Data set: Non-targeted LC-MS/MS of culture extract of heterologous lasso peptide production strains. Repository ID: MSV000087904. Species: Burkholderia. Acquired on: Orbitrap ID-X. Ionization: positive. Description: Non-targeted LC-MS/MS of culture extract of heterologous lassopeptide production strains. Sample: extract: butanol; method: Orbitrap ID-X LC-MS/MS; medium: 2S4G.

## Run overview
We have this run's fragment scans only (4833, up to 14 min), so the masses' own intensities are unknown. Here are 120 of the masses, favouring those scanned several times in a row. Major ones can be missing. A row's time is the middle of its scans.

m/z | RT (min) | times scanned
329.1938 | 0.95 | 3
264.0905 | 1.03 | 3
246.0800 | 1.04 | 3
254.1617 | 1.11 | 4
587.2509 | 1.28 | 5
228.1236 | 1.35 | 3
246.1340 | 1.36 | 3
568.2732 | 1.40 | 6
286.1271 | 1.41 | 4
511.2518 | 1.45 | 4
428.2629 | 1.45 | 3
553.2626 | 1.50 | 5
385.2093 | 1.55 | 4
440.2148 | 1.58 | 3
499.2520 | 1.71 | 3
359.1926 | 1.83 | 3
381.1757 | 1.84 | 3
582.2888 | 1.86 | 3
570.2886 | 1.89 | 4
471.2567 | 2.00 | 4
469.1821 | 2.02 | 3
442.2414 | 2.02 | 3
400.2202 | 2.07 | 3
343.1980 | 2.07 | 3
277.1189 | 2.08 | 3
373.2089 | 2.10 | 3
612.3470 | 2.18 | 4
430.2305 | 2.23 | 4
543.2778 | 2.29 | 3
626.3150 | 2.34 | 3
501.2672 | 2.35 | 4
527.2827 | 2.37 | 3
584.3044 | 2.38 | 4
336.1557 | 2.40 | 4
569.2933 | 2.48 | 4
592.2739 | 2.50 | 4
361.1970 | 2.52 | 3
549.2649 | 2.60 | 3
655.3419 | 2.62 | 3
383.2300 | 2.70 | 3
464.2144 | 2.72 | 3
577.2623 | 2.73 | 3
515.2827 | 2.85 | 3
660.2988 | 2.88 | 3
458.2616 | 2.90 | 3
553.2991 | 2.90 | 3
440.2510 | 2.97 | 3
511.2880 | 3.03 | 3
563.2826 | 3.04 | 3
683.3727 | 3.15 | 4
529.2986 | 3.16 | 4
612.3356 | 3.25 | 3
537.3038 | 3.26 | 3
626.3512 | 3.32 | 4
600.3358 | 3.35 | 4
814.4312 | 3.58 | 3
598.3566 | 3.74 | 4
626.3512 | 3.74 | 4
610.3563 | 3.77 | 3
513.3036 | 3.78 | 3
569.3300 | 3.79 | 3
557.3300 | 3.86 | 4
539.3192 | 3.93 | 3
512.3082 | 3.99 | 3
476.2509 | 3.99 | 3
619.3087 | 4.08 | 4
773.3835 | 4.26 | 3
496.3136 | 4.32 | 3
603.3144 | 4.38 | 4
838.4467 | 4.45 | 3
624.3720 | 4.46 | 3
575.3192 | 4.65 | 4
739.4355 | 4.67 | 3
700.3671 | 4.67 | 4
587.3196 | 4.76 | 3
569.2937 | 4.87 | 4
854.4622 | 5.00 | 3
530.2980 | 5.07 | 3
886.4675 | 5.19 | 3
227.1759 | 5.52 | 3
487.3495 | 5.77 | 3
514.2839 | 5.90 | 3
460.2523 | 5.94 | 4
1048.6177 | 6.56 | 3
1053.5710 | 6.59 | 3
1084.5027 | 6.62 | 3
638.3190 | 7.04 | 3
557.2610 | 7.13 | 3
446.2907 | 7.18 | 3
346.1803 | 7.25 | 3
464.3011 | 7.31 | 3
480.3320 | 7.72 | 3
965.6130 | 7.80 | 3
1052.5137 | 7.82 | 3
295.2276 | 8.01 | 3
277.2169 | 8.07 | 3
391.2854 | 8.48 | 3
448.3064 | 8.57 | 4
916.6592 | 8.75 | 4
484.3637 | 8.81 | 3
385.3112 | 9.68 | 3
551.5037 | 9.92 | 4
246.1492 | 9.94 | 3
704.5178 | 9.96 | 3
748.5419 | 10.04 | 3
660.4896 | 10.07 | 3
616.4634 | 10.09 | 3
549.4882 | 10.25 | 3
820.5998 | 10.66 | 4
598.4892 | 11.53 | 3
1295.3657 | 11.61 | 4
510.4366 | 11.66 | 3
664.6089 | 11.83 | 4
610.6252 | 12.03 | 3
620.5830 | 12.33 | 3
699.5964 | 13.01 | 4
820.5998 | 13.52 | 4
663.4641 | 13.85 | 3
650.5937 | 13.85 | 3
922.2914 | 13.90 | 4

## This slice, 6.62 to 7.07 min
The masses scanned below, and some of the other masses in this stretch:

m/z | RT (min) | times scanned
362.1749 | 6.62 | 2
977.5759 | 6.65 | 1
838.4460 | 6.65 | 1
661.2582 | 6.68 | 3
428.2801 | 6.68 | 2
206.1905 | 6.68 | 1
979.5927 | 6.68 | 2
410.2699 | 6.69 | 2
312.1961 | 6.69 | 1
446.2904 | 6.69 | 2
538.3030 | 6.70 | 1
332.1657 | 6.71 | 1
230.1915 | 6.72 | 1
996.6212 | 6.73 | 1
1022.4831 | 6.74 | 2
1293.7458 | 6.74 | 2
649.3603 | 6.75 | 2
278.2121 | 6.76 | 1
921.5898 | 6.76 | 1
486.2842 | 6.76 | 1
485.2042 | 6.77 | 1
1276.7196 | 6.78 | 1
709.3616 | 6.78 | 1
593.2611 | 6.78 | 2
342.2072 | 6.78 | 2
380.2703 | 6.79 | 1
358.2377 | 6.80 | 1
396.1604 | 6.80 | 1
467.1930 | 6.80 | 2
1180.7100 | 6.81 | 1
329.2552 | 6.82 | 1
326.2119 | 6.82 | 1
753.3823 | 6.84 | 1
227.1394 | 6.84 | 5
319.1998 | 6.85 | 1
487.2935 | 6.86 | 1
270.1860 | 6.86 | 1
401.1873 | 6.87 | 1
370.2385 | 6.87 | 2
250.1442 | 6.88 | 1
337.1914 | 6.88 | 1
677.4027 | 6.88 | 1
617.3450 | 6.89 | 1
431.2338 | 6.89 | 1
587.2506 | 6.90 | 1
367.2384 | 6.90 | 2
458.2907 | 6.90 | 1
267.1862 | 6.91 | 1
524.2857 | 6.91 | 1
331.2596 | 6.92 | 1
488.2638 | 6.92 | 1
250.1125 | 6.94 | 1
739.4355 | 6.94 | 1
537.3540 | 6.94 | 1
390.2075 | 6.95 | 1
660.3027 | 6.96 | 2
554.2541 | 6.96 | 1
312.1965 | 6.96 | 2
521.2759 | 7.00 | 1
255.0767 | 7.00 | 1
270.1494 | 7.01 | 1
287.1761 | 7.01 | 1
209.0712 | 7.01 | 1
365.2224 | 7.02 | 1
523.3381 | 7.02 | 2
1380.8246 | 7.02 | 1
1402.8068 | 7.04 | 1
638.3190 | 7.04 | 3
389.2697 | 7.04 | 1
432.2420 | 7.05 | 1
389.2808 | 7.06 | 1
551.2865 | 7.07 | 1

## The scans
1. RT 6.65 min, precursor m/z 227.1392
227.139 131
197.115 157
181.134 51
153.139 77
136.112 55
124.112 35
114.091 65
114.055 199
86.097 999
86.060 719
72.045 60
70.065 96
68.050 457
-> Tentative: cyclo(L-Leu-L-4-Hyp) (C11H18N2O3, [M+H]+), CC(C)CC1NC(=O)C2CC(O)CN2C1=O, or a close isomer. Compound class: Organic acids and derivatives > Carboxylic acids and derivatives.
Peaks:
  68.050 C4H6N+
  70.065 C4H8N+
  72.045 C3H6NO+
  86.060 C4H8NO+
  86.097 C5H12N+
  114.055 C5H8NO2+
  114.091 C6H12NO+
  124.112 C8H14N+
  136.112 C9H14N+ loss of C2H5NO3
  153.139 C9H17N2+ loss of C2H2O3
  181.134 C10H17N2O+ loss of CH2O2
  227.139 precursor

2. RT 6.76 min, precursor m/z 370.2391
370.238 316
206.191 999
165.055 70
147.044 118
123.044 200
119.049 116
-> Ion formula C23H32NO3+; adduct and structure open.
Peaks:
  119.049 C8H7O+
  123.044 C7H7O2+
  147.044 C9H7O2+
  165.055 C9H9O3+
  206.191 C14H24N+
  370.238 precursor

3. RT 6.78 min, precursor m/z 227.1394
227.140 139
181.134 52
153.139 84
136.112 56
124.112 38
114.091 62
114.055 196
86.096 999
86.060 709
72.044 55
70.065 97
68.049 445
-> [M+H]+ of cyclo(L-Leu-L-4-Hyp) (C11H18N2O3); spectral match. CC(C)CC1NC(=O)C2CC(O)CN2C1=O A positional isomer or stereoisomer could give the same spectrum. (Carboxylic acids and derivatives).
Peaks:
  68.049 C4H6N+
  86.060 C4H8NO+
  86.096 C5H12N+
  114.055 C5H8NO2+
  114.091 C6H12NO+
  136.112 C9H14N+ loss of C2H5NO3
  153.139 C9H17N2+ loss of C2H2O3
  181.134 C10H17N2O+ loss of CH2O2
  227.140 precursor

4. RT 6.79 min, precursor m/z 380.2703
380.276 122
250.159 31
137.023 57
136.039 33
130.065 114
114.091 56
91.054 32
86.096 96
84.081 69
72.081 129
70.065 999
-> Ion formula probably C24H34N3O+.
Peaks:
  70.065 C4H8N+
  72.081 C4H10N+
  84.081 C5H10N+
  86.096 C5H12N+
  114.091 C6H12NO+
  130.065 C9H8N+

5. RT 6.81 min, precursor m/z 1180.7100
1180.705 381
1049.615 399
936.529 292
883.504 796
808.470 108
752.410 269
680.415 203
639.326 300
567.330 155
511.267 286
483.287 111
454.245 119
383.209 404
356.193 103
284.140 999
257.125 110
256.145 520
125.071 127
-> Small ions: 125.071 C6H9N2O+. No confident formula. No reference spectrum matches.

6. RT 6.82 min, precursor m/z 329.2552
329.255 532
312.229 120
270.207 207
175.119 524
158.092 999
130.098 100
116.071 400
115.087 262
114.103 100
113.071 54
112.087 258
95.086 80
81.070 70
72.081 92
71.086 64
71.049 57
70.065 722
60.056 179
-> Putatively C10:0 N-Acyl Arginine (C16H32N4O3, [M+H]+): CCCCCCCCCC(=O)NC(CCCN=C(N)N)C(=O)O.
Peaks:
  70.065 C4H8N+
  71.049 C4H7O+
  71.086 C5H11+ (*CCCCC)
  72.081 C4H10N+
  81.070 C6H9+
  95.086 C7H11+
  112.087 C5H10N3+
  113.071 C5H9N2O+
  114.103 C5H12N3+
  115.087 C5H11N2O+
  116.071 C5H10NO2+
  130.098 C5H12N3O+
  158.092 C6H12N3O2+ (*C(CCCN=C(N)N)C(=O)O)
  175.119 C6H15N4O2+ (*NC(CCCN=C(N)N)C(=O)O)
  270.207 C15H28NO3+ (*CCCC(NC(=O)CCCCCCCCC)C(=O)O)
  312.229 C16H30N3O3+ loss of NH3
  329.255 precursor

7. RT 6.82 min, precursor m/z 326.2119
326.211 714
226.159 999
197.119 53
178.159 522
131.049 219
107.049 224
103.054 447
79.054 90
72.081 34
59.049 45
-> Ion formula C21H28NO2+; adduct and structure open.
Peaks:
  59.049 C3H7O+
  79.054 C6H7+
  103.054 C8H7+
  107.049 C7H7O+
  131.049 C9H7O+
  178.159 C12H20N+
  226.159 C16H20N+
  326.211 precursor

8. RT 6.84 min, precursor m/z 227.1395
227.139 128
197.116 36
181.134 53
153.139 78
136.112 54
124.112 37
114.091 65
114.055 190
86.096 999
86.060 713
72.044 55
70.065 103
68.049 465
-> Formula C11H18N2O3, ion [M+H]+. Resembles cyclo(L-Leu-L-4-Hyp) (CC(C)CC1NC(=O)C2CC(O)CN2C1=O) but not peak for peak; possibly an isomer. (Organic acids and derivatives / Carboxylic acids and derivatives).
Peaks:
  68.049 C4H6N+
  70.065 C4H8N+
  72.044 C3H6NO+
  86.060 C4H8NO+
  86.096 C5H12N+
  114.055 C5H8NO2+
  114.091 C6H12NO+
  124.112 C8H14N+
  136.112 C9H14N+ loss of C2H5NO3
  153.139 C9H17N2+ loss of C2H2O3
  181.134 C10H17N2O+ loss of CH2O2
  227.139 precursor

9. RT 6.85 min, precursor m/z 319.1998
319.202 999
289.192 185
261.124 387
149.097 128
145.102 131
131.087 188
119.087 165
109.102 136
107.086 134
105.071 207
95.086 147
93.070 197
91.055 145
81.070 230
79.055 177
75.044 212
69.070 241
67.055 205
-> Small ions: 107.086 C8H11+, 105.071 C8H9+, 95.086 C7H11+, 93.070 C7H9+, 91.055 C7H7+, 81.070 C6H9+, 79.055 C6H7+, 75.044 C3H7O2+, 69.070 C5H9+, 67.055 C5H7+. Commonly read as 91.055 (benzyl or tropylium), though other structures fit. No confident formula. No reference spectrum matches.

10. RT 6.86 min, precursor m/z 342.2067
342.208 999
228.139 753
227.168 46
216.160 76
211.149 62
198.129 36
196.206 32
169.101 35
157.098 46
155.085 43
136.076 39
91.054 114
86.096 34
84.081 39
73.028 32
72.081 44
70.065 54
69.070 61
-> Ion formula C21H28NO3+; adduct and structure open.
Peaks:
  69.070 C5H9+
  70.065 C4H8N+
  72.081 C4H10N+
  73.028 C3H5O2+
  84.081 C5H10N+
  86.096 C5H12N+
  91.054 C7H7+
  136.076 C8H10NO+
  155.085 C12H11+
  169.101 C13H13+
  198.129 C14H16N+
  211.149 C16H19+
  216.160 C11H22NO3+
  228.139 C15H18NO+
  342.208 precursor

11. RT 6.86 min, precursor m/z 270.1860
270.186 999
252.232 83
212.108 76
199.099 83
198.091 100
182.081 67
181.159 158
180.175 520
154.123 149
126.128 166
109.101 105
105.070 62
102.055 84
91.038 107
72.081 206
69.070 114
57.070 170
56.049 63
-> Ion formula probably C18H24NO+.
Peaks:
  56.049 C3H6N+
  57.070 C4H9+
  69.070 C5H9+
  72.081 C4H10N+
  105.070 C8H9+
  109.101 C8H13+
  126.128 C8H16N+
  154.123 C9H16NO+
  181.159 C12H21O+ loss of C6H3N
  198.091 C13H12NO+ loss of C5H12
  199.099 C13H13NO+•
  212.108 C14H14NO+ loss of C4H10
  270.186 precursor

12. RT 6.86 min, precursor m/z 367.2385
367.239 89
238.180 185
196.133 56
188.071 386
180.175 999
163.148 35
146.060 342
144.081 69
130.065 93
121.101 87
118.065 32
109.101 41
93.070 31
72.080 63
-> Ion C23H31N2O2+, likely [M+H]+ of C23H30N2O2; structure open.
Peaks:
  72.080 C4H10N+
  109.101 C8H13+
  121.101 C9H13+
  130.065 C9H8N+
  144.081 C10H10N+
  146.060 C9H8NO+
  180.175 C12H22N+
  188.071 C11H10NO2+
  196.133 C11H18NO2+
  238.180 C14H24NO2+
  367.239 precursor

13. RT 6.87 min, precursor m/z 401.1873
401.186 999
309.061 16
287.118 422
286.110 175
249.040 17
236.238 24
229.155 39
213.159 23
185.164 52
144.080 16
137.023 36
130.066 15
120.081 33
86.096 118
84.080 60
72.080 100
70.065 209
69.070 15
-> Small ions: 120.081 C8H10N+, 86.096 C5H12N+, 84.080 C5H10N+, 72.080 C4H10N+, 70.065 C4H8N+. Commonly read as 86.096 (leucine or isoleucine immonium), 70.065 (proline immonium), though other structures fit. Ranked ion formulas (unconfirmed): C25H25N2O3+, score 0.27. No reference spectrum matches.

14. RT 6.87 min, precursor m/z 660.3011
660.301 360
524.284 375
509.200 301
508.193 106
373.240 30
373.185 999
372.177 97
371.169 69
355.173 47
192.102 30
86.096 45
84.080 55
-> Ion C33H43N5NaO8+, likely [M+Na]+ of C33H43N5O8; structure open. Another ion of the same compound would help confirm this.
Peaks:
  84.080 C5H10N+
  86.096 C5H12N+
  372.177 C16H26N3O7+
  509.200 C24H30N4NaO7+
  524.284 C26H39N5NaO5+
  660.301 precursor

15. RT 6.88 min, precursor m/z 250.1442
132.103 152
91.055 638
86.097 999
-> Ion formula C14H20NO3+; adduct and structure open. Likely class: Carboxylic acids and derivatives.
Peaks:
  86.097 C5H12N+
  91.055 C7H7+
  132.103 C6H14NO2+

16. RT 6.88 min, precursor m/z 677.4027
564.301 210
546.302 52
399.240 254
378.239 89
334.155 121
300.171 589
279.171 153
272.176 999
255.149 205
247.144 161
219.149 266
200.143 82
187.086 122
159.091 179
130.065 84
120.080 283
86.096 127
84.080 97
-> Ion C37H53N6O6+, likely [M+H]+ of C37H52N6O6; structure open.
Ranked candidates for C37H52N6O6 [M+H]+:
  CCC(C)C(NC(=O)C(Cc1c[nH]c2ccccc12)NC(=O)C(NC(=O)C(N)Cc1ccccc1)C(C)C)C(=O)NC(CC(C)C)C(=O)O (in silico) (0.05)
  CCC(C)C(NC(=O)C(Cc1c[nH]c2ccccc12)NC(=O)C(Cc1ccccc1)NC(=O)C(N)C(C)C)C(=O)NC(CC(C)C)C(=O)O (in silico) (0.03)
  CCCC(NC(=O)C(Cc1c[nH]c2ccccc12)NC(=O)C(N)C(C)CC)C(=O)NC(Cc1ccccc1)C(=O)NC(CC(C)C)C(=O)O (in silico) (0.03)
  other (0.89)
Peaks:
  84.080 C5H10N+
  86.096 C5H12N+
  120.080 C8H10N+
  130.065 C9H8N+
  159.091 C10H11N2+
  187.086 C11H11N2O+
  200.143 C14H18N+
  219.149 C13H19N2O+
  247.144 C14H19N2O2+
  255.149 C16H19N2O+
  272.176 C16H22N3O+
  279.171 C15H23N2O3+
  300.171 C17H22N3O2+
  334.155 C20H20N3O2+
  378.239 C20H32N3O4+
  399.240 C22H31N4O3+

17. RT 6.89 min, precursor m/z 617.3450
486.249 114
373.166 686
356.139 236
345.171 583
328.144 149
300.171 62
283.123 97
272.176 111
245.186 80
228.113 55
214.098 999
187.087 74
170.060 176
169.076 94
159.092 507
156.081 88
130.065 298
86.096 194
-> Ion C34H45N6O5+, likely [M+H]+ of C34H44N6O5; structure open. Likely class: Polypeptides.
Peaks:
  86.096 C5H12N+
  130.065 C9H8N+
  156.081 C11H10N+
  159.092 C10H11N2+
  169.076 C11H9N2+
  170.060 C11H8NO+
  187.087 C11H11N2O+
  214.098 C12H12N3O+
  228.113 C13H14N3O+
  245.186 C12H25N2O3+
  272.176 C16H22N3O+
  283.123 C20H15N2+
  300.171 C17H22N3O2+
  328.144 C21H18N3O+
  356.139 C22H18N3O2+
  373.166 C22H21N4O2+
  486.249 C28H32N5O3+

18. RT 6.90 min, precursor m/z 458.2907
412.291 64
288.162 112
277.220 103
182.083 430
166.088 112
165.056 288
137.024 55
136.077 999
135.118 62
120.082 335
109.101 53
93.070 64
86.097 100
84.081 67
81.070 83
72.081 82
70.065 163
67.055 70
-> Ion formula C27H40NO5+; adduct and structure open. This scan alone may not settle the call.
Peaks:
  67.055 C5H7+
  70.065 C4H8N+
  72.081 C4H10N+
  81.070 C6H9+
  84.081 C5H10N+
  86.097 C5H12N+
  93.070 C7H9+
  109.101 C8H13+
  120.082 C8H10N+
  135.118 C10H15+
  136.077 C8H10NO+
  137.024 C7H5O3+

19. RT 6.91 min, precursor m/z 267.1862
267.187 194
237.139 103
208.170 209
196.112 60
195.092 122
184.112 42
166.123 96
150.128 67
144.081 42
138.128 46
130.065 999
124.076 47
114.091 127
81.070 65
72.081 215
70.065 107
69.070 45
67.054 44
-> Ion formula probably C18H23N2+. Another ion of the same compound would help confirm this.
Peaks:
  67.054 C5H7+
  69.070 C5H9+
  70.065 C4H8N+
  72.081 C4H10N+
  81.070 C6H9+
  130.065 C9H8N+
  138.128 C9H16N+
  144.081 C10H10N+
  150.128 C10H16N+
  184.112 C13H14N+ loss of C5H9N
  195.092 C13H11N2+ loss of C5H12
  196.112 C14H14N+ loss of C4H9N
  237.139 C16H17N2+ loss of C2H6
  267.187 precursor

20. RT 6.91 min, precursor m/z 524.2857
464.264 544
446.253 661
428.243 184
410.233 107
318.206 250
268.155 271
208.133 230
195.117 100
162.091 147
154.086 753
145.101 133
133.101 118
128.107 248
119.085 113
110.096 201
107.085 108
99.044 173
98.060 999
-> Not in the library, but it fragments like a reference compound (CC(=O)OC(C)C=CC(=O)NC1CC(C)C(CC=C(C)C=CC2OC(C)(O)CC3(CO3)C2O)OC1C) offset by +15.9949 = +O. That gives C27H41NO9 ([M+H]+). The scaffold is a hypothesis.
Peaks:
  98.060 C5H8NO+
  99.044 C5H7O2+
  107.085 C8H11+
  110.096 C7H12N+
  119.085 C9H11+
  128.107 C7H14NO+
  133.101 C10H13+
  145.101 C11H13+
  154.086 C8H12NO2+
  162.091 C10H12NO+
  195.117 C15H15+
  208.133 C12H18NO2+
  268.155 C14H22NO4+
  318.206 C19H28NO3+
  410.233 C25H32NO4+
  428.243 C25H34NO5+
  446.253 C25H36NO6+ loss of C2H6O3
  464.264 C25H38NO7+ loss of C2H4O2

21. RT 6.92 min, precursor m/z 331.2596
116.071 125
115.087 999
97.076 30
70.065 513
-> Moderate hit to 3-hydroxylauroyl ornithine, CCCCCCCCCC(O)CC(=O)NC(CCCN)C(=O)O; C17H34N2O4 as [M+H]+. The formula is firmer than the structure. Branching and double-bond position are not determined by this spectrum.
Peaks:
  70.065 C4H8N+
  115.087 C5H11N2O+
  116.071 C5H10NO2+

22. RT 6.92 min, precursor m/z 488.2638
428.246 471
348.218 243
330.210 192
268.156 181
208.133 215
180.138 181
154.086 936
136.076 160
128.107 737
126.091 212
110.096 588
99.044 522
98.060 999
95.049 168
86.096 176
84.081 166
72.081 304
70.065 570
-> Ion formula C27H38NO7+; adduct and structure open.
Ranked candidates:
  CC(=O)OC(C)C=CC(=O)NC1CC(C)C(CC=C(C)C=CC2OC(C)(O)C(O)C3(CO3)C2O)OC1C as [M+H-2H2O]+ (0.06)
  CC(=O)OC(C)C=CC(=O)NC1CC(C)C(CC=C(C)C=CC2OC(C)(O)CC3(CO3)C2=O)OC1C as [M+H-H2O]+ (in silico) (0.05)
  other (0.89)
Peaks:
  70.065 C4H8N+
  72.081 C4H10N+
  84.081 C5H10N+
  86.096 C5H12N+
  95.049 C6H7O+
  98.060 C5H8NO+
  99.044 C5H7O2+
  110.096 C7H12N+
  126.091 C7H12NO+
  128.107 C7H14NO+
  136.076 C8H10NO+
  154.086 C8H12NO2+
  180.138 C11H18NO+
  208.133 C12H18NO2+
  348.218 C20H30NO4+

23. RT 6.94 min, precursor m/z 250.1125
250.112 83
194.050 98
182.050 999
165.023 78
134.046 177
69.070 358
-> Ion C11H16N5S+, likely [M+H]+ of C11H15N5S; structure open. Likely class: Imidazopyrimidines.
Ranked candidates for C11H15N5S [M+H]+:
  N-(3-methylbut-2-enyl)-2-methylsulfanyl-7H-purin-6-amine, CSc1nc(NCC=C(C)C)c2[nH]cnc2n1 (0.34)
  other (0.66)
Peaks:
  69.070 C5H9+
  134.046 C5H4N5+
  165.023 C6H5N4S+ loss of C5H11N
  182.050 C6H8N5S+ loss of C5H8
  194.050 C7H8N5S+ loss of C4H8
  250.112 precursor

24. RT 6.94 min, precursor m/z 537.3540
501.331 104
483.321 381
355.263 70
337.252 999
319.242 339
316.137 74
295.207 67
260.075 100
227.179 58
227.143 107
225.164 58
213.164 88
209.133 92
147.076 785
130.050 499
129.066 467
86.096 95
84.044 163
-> [M+H]+ of Gln-CA (C29H48N2O7); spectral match. CC(CCC(=O)NC(CCC(N)=O)C(=O)O)C1CCC2C3C(O)CC4CC(O)CCC4(C)C3CC(O)C12C.
Peaks:
  84.044 C4H6NO+
  129.066 C5H9N2O2+
  130.050 C5H8NO3+ (*C(CCC(N)=O)C(=O)O)
  147.076 C5H11N2O3+ (*NC(CCC(N)=O)C(=O)O)
  209.133 C16H17+
  213.164 C16H21+
  225.164 C17H21+
  227.143 C16H19O+
  227.179 C17H23+
  295.207 C21H27O+
  355.263 C24H35O2+
  483.321 C29H43N2O4+ loss of 3 H2O
  501.331 C29H45N2O5+ loss of 2 H2O

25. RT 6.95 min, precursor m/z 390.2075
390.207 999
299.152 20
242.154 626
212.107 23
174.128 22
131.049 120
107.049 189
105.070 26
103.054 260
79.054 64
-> Ion formula probably C25H28NO3+.
Peaks:
  79.054 C6H7+
  103.054 C8H7+
  105.070 C8H9+
  107.049 C7H7O+
  131.049 C9H7O+
  242.154 C16H20NO+
  390.207 precursor

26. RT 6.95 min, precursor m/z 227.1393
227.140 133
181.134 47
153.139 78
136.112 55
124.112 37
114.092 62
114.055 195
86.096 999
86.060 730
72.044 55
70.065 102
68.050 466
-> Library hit: cyclo(L-Leu-L-4-Hyp); C11H18N2O3; [M+H]+; CC(C)CC1NC(=O)C2CC(O)CN2C1=O. Regioisomers cannot be ruled out by MS2. Class: Organic acids and derivatives > Carboxylic acids and derivatives.
Peaks:
  68.050 C4H6N+
  70.065 C4H8N+
  72.044 C3H6NO+
  86.060 C4H8NO+
  86.096 C5H12N+
  114.055 C5H8NO2+
  114.092 C6H12NO+
  124.112 C8H14N+
  136.112 C9H14N+ loss of C2H5NO3
  153.139 C9H17N2+ loss of C2H2O3
  181.134 C10H17N2O+ loss of CH2O2
  227.140 precursor

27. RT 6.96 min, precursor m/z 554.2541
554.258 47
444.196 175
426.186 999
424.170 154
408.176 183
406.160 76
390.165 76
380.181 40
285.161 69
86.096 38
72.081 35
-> Ranked ion formulas (unconfirmed): C26H40N3O8S+, score 0.38. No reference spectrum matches.

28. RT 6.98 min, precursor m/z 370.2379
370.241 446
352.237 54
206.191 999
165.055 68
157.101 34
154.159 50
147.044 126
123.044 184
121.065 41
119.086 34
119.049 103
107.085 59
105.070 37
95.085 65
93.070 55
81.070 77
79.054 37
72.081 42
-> Ion formula C23H32NO3+; adduct and structure open.
Peaks:
  72.081 C4H10N+
  81.070 C6H9+
  93.070 C7H9+
  95.085 C7H11+
  107.085 C8H11+
  119.049 C8H7O+
  121.065 C8H9O+
  123.044 C7H7O2+
  147.044 C9H7O2+
  154.159 C10H20N+
  165.055 C9H9O3+
  206.191 C14H24N+
  370.241 precursor

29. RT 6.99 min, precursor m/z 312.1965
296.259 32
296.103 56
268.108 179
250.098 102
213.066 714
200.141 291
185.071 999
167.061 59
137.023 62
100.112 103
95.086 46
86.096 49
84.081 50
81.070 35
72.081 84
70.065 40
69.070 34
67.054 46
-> Ion formula probably C20H26NO2+. This scan alone may not settle the call. Some main peaks are unassigned, so the spectrum may be mixed.

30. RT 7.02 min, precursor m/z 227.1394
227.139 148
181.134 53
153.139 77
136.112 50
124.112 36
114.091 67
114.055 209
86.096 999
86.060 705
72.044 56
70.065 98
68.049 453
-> Tentative: cyclo(L-Leu-L-4-Hyp) (C11H18N2O3, [M+H]+), CC(C)CC1NC(=O)C2CC(O)CN2C1=O, or a close isomer. (Carboxylic acids and derivatives).
Peaks:
  68.049 C4H6N+
  70.065 C4H8N+
  72.044 C3H6NO+
  86.060 C4H8NO+
  86.096 C5H12N+
  114.055 C5H8NO2+
  114.091 C6H12NO+
  124.112 C8H14N+
  136.112 C9H14N+ loss of C2H5NO3
  153.139 C9H17N2+ loss of C2H2O3
  181.134 C10H17N2O+ loss of CH2O2
  227.139 precursor

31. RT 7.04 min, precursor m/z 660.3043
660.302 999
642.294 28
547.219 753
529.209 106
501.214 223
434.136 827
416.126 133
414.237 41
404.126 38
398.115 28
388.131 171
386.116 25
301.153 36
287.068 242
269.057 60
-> Ion C30H47N5NaO8S+, likely [M+Na]+ of C30H47N5O8S; structure open. Likely class: Polypeptides.
Peaks:
  388.131 C17H23N3NaO4S+
  404.126 C17H23N3NaO5S+
  416.126 C18H23N3NaO5S+
  434.136 C18H25N3NaO6S+
  501.214 C23H34N4NaO5S+
  529.209 C24H34N4NaO6S+
  547.219 C24H36N4NaO7S+
  660.302 precursor

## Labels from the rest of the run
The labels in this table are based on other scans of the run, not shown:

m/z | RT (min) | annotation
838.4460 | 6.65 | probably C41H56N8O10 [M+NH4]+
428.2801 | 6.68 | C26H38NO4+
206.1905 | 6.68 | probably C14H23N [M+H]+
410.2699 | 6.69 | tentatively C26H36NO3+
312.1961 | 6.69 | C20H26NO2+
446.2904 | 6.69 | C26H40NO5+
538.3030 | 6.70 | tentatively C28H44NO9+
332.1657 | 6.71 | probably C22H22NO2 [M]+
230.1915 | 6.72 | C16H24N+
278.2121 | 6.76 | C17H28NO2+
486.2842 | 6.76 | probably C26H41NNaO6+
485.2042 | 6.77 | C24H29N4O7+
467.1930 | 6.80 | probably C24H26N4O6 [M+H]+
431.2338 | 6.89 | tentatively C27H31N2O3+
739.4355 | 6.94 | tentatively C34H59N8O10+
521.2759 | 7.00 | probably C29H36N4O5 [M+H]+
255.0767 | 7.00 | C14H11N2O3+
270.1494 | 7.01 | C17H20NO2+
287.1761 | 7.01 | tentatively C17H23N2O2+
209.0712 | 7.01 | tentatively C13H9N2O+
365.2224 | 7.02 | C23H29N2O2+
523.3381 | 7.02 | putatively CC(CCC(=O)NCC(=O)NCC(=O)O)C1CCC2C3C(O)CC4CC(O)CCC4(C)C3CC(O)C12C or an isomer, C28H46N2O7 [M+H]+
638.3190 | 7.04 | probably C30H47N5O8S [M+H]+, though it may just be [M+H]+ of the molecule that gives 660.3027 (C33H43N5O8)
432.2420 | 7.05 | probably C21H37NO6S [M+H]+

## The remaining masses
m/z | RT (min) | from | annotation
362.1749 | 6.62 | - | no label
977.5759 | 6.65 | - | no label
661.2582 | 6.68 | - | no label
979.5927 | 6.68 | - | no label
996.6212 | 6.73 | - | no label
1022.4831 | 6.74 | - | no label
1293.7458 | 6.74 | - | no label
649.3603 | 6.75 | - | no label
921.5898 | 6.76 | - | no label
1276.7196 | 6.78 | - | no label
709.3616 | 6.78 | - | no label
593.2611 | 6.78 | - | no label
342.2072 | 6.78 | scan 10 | C21H28NO3+
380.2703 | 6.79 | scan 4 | tentatively C24H34N3O+
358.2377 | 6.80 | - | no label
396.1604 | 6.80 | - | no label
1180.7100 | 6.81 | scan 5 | no label
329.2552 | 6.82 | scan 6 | putatively C10:0 N-Acyl Arginine, C16H32N4O3 [M+H]+
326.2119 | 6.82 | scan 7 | C21H28NO2+
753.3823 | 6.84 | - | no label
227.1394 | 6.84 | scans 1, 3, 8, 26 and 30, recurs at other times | putatively cyclo(L-Leu-L-4-Hyp) or an isomer, C11H18N2O3 [M+H]+ (perhaps background, or a peak's tail)
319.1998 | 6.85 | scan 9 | no label
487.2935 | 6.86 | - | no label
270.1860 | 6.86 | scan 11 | tentatively C18H24NO+
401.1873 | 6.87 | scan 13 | no label
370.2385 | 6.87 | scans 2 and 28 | C23H32NO3+
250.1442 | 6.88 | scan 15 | C14H20NO3+
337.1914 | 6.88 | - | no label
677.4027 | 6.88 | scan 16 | probably C37H52N6O6 [M+H]+
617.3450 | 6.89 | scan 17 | probably C34H44N6O5 [M+H]+
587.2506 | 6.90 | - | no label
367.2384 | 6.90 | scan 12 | probably C23H30N2O2 [M+H]+
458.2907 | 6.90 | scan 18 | probably C27H40NO5+
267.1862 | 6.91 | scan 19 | tentatively C18H23N2+
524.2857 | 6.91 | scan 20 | probably C27H41NO9 [M+H]+
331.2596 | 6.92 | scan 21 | tentatively 3-hydroxylauroyl ornithine or an isomer, C17H34N2O4 [M+H]+
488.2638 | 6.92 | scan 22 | C27H38NO7+
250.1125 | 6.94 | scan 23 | probably C11H15N5S [M+H]+
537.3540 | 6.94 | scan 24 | putatively Gln-CA, C29H48N2O7 [M+H]+
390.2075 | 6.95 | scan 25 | tentatively C25H28NO3+
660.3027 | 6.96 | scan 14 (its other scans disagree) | probably C33H43N5O8 [M+Na]+
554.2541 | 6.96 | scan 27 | no label
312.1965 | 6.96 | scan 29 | tentatively C20H26NO2+ (the spectrum may be mixed)
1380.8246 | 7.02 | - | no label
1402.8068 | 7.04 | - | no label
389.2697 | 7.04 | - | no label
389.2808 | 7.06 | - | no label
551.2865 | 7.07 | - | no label